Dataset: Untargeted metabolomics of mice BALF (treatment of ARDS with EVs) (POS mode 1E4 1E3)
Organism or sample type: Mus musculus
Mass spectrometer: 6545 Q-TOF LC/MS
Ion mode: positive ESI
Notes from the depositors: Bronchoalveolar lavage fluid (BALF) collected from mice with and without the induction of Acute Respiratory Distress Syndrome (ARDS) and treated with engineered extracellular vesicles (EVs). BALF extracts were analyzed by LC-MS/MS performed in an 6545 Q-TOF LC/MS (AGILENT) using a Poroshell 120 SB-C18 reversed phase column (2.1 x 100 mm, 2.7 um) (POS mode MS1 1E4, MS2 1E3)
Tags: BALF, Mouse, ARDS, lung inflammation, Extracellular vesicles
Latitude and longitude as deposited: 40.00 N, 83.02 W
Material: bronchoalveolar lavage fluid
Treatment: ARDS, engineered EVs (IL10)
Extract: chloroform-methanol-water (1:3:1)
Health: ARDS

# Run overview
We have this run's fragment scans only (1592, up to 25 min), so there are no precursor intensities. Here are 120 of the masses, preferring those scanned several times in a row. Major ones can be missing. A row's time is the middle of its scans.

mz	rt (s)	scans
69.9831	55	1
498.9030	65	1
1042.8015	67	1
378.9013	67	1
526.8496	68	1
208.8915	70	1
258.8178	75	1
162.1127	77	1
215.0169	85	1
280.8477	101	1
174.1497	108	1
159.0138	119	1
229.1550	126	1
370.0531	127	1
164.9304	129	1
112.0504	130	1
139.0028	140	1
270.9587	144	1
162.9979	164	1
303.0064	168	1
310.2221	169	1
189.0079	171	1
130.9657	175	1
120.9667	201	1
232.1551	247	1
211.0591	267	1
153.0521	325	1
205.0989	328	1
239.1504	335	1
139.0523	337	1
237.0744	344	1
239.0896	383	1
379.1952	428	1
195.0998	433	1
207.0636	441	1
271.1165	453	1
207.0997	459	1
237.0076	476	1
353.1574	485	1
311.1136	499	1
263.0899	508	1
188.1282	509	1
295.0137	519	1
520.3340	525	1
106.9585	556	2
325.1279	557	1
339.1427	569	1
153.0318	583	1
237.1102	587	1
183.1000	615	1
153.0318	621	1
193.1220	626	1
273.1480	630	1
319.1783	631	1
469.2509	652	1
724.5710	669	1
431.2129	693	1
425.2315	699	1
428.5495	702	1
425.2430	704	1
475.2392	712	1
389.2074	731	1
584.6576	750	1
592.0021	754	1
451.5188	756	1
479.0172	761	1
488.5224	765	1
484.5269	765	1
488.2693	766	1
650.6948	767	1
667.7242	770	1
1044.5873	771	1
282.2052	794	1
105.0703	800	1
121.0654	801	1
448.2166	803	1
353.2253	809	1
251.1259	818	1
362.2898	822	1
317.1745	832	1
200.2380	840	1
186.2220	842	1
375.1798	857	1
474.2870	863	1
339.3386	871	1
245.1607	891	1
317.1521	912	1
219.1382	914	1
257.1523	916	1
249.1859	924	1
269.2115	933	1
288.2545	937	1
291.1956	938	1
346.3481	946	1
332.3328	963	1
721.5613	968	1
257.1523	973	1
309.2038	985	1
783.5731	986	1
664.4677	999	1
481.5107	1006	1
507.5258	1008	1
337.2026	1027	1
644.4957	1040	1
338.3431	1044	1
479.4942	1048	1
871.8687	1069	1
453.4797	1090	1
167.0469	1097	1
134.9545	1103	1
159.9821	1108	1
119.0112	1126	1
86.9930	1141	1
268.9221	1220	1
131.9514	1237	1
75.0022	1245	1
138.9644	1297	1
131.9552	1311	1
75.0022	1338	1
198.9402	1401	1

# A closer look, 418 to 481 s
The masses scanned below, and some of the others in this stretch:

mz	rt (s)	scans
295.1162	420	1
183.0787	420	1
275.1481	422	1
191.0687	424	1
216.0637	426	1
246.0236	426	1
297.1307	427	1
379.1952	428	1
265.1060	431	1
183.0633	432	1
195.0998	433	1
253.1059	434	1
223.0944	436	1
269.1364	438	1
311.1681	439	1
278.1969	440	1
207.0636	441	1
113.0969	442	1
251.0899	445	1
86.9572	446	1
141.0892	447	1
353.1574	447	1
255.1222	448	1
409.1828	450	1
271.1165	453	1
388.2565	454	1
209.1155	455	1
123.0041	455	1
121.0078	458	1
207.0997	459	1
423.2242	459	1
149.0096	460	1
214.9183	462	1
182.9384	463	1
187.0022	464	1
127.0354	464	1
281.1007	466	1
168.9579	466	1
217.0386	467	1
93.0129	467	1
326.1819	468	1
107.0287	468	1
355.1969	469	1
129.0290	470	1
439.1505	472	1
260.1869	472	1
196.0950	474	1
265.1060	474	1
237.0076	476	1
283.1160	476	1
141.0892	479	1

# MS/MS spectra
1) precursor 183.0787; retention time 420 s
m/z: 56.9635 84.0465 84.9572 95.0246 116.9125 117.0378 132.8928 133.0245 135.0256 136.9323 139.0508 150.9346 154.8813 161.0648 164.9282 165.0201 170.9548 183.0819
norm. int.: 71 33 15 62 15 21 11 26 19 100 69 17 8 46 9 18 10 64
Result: Unassigned.

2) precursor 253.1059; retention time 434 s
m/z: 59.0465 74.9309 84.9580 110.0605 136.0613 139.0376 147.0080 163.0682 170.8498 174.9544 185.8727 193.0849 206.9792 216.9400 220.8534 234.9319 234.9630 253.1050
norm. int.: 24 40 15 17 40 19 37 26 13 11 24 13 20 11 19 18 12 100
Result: Precursor loses C2H4O2 to 193.0849.

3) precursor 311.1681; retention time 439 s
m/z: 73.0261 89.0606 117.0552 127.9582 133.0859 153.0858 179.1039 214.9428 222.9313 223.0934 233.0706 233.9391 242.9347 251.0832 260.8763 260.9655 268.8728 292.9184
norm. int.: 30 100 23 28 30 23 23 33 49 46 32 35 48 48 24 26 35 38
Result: Not annotated.

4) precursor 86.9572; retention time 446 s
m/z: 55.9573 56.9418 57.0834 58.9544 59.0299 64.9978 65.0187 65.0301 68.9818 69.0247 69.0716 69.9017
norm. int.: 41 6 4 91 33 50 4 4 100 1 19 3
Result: Likely inorganic or metal-containing ion. Estimated probability 0.80.

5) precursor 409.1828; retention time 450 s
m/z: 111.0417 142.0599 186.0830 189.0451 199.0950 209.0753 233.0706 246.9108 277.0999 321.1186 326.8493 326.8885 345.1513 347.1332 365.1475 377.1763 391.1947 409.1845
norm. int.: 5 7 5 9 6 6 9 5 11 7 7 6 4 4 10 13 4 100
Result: Unassigned.

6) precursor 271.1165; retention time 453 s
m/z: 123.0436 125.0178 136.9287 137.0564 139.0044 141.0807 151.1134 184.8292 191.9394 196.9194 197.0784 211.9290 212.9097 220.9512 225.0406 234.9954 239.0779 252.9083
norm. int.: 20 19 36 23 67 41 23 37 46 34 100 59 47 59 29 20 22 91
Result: Tentative composition C11H20NaO6+. This spectrum alone may not be enough to confirm it. Some main peaks are unassigned, so the spectrum may be mixed.

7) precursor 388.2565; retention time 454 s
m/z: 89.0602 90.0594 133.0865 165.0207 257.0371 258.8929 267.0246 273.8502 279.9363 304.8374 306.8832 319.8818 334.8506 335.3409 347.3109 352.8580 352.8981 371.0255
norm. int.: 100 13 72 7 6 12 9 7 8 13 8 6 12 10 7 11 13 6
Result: Likely Octaethylene glycol, OCCOCCOCCOCCOCCOCCOCCOCCO (C16H34O9, [M+NH4]+). Estimated probability 0.83. Likely class: Organooxygen compounds. A better scan would help confirm this.
Assigned peaks: 89.0602 = C4H9O2+ from *CCOCCO | 133.0865 = C6H13O3+ from *CCOCCOCCO
Possible structures for C16H34O9 [M+NH4]+ (probability): Octaethylene glycol, OCCOCCOCCOCCOCCOCCOCCOCCO 83% | something else 17%

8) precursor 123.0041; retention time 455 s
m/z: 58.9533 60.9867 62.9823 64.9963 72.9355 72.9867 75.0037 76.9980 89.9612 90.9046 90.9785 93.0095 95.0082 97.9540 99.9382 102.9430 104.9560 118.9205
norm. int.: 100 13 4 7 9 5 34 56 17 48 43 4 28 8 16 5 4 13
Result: Precursor loses CO to 95.0082, CH4O to 90.9785, CH2O2 to 76.9980.

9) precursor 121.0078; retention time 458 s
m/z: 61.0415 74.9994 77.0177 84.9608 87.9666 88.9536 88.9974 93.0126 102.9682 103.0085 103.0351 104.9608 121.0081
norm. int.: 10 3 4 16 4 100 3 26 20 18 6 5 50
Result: Likely inorganic or metal-containing ion. Estimated probability 0.80.

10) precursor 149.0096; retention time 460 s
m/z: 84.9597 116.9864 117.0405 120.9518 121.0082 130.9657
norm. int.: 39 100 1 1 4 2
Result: Likely inorganic or metal-containing ion. Estimated probability 0.80.

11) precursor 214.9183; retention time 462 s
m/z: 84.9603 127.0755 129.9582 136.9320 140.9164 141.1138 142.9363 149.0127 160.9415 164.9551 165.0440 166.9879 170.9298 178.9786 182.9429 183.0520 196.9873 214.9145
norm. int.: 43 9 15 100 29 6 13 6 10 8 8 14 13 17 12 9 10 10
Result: Likely inorganic or metal-containing ion. Estimated probability 0.65.

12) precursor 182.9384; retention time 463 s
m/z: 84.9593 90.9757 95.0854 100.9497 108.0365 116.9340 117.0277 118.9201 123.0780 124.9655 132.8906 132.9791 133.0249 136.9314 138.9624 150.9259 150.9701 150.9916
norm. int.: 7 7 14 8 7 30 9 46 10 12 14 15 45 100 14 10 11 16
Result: Likely inorganic or metal-containing ion. Estimated probability 0.65.

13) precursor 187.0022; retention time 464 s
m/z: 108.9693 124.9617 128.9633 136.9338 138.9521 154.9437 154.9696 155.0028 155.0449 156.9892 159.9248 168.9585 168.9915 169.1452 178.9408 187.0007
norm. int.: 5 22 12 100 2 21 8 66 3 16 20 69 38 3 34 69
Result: Likely inorganic or metal-containing ion. Estimated probability 0.65.

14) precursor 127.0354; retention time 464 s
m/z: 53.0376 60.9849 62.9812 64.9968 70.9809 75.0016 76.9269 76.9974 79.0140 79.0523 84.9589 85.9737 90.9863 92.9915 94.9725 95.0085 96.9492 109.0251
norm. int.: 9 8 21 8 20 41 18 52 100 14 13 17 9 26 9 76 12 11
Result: Reads as magnesium adduct ion (MgC3H7N2O2+). Estimated probability 0.71.

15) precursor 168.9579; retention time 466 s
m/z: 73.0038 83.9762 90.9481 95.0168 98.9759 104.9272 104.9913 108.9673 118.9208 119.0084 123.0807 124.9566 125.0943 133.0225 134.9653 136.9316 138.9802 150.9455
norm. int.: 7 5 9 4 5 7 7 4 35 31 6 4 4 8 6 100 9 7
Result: Likely inorganic or metal-containing ion. Estimated probability 0.80.

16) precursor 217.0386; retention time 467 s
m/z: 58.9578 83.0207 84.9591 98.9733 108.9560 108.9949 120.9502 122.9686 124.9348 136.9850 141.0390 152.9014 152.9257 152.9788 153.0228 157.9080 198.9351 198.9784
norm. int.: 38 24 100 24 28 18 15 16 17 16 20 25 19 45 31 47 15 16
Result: Likely inorganic or metal-containing ion. Estimated probability 0.65.

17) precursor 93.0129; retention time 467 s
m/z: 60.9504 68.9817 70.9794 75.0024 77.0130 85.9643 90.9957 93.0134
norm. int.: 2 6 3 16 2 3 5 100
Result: Likely inorganic or metal-containing ion. A better scan would help confirm this. Estimated probability 0.78.

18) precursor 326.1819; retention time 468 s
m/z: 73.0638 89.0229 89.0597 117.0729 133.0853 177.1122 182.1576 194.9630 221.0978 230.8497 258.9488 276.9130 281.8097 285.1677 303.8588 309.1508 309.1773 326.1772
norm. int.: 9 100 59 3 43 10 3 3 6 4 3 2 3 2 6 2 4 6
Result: Not annotated.

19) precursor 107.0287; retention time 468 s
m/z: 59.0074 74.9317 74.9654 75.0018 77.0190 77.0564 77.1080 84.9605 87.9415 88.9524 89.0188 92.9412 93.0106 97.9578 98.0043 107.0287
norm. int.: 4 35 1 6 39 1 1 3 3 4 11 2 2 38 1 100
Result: Precursor loses H2O to 89.0188, CH2O to 77.0190, CH4O to 75.0018.

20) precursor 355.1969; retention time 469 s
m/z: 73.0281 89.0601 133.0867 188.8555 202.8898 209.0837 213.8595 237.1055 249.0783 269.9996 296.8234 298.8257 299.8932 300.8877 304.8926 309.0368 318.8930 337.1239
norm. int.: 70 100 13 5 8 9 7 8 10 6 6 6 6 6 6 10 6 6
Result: Tentative composition C15H31O9+. Estimated probability 0.55.
Assigned peaks: 73.0281 = C3H5O2+ | 89.0601 = C4H9O2+ | 133.0867 = C6H13O3+
Possible structures for C15H30O9 [M+H]+ (probability): O=C(O)CCOCCOCCOCCOCCOCCOCCO 36% | something else 64%

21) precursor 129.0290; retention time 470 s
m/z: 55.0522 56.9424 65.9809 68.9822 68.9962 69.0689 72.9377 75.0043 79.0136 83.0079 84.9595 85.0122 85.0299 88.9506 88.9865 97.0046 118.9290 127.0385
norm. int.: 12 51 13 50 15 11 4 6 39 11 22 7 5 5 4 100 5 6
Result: Likely inorganic or metal-containing ion. A better scan would help confirm this. Estimated probability 0.74.

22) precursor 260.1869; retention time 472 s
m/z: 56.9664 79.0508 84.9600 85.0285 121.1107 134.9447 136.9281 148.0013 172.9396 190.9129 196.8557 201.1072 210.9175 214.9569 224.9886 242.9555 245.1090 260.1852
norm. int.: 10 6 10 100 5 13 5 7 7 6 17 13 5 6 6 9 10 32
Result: Tentative composition C13H26NO4+. Estimated probability 0.77.
Assigned peaks: 85.0285 = C4H5O2+ (loss of C9H21NO2) | 260.1852 = C13H26NO4+ (precursor)

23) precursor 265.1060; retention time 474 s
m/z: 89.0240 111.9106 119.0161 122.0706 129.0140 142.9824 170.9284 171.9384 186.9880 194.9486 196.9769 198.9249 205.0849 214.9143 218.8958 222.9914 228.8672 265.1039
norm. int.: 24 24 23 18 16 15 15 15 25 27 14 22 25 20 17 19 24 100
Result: Precursor loses C2H4O2 to 205.0849.

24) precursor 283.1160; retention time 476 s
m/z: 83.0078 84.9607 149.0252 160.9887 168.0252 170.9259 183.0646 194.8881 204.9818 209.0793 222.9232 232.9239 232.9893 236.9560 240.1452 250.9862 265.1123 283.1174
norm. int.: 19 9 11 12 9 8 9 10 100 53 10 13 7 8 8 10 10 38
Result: Tentative composition C12H20NaO6+. Some main peaks are unassigned, so the spectrum may be mixed.

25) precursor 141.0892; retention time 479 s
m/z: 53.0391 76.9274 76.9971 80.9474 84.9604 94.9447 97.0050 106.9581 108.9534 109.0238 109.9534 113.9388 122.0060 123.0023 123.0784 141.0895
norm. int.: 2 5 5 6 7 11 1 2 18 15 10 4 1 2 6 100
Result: Precursor loses H2O to 123.0784.

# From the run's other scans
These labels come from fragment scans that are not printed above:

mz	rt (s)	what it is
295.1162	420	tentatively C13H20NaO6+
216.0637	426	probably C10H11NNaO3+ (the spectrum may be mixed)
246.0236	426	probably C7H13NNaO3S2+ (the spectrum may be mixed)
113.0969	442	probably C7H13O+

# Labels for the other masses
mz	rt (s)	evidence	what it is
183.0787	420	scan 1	unknown
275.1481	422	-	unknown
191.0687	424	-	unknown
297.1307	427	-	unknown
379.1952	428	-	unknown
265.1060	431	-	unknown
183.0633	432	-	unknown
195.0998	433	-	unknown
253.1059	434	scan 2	unknown
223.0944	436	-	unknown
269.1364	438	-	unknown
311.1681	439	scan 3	unknown
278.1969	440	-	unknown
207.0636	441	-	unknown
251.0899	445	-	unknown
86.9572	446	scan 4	probably an inorganic or metal-containing ion
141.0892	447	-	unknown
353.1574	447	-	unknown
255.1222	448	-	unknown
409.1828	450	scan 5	unknown
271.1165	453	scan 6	tentatively C11H20NaO6+ (the spectrum may be mixed)
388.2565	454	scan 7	likely Octaethylene glycol, C16H34O9 [M+NH4]+, usually a lab contaminant
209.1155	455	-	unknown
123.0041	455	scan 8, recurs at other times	unknown (perhaps background, or a peak's tail)
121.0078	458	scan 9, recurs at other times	probably an inorganic or metal-containing ion (perhaps background, or a peak's tail)
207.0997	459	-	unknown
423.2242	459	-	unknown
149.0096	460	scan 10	probably an inorganic or metal-containing ion
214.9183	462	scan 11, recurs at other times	probably an inorganic or metal-containing ion (perhaps background, or a peak's tail)
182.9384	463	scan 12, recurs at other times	probably an inorganic or metal-containing ion (perhaps background, or a peak's tail)
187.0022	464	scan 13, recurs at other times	probably an inorganic or metal-containing ion (perhaps background, or a peak's tail)
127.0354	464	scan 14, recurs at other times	probably a magnesium adduct ion (perhaps background, or a peak's tail)
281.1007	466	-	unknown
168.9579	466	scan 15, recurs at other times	probably an inorganic or metal-containing ion (perhaps background, or a peak's tail)
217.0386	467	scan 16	probably an inorganic or metal-containing ion
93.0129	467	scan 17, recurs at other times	probably an inorganic or metal-containing ion (perhaps background, or a peak's tail)
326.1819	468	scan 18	unknown
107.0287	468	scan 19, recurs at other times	unknown (perhaps background, or a peak's tail)
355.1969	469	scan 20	tentatively C15H31O9+
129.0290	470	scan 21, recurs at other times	probably an inorganic or metal-containing ion (perhaps background, or a peak's tail)
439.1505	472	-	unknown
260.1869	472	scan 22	tentatively C13H26NO4+
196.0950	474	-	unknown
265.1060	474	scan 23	unknown
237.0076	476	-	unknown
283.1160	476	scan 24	tentatively C12H20NaO6+ (the spectrum may be mixed)
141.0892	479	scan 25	unknown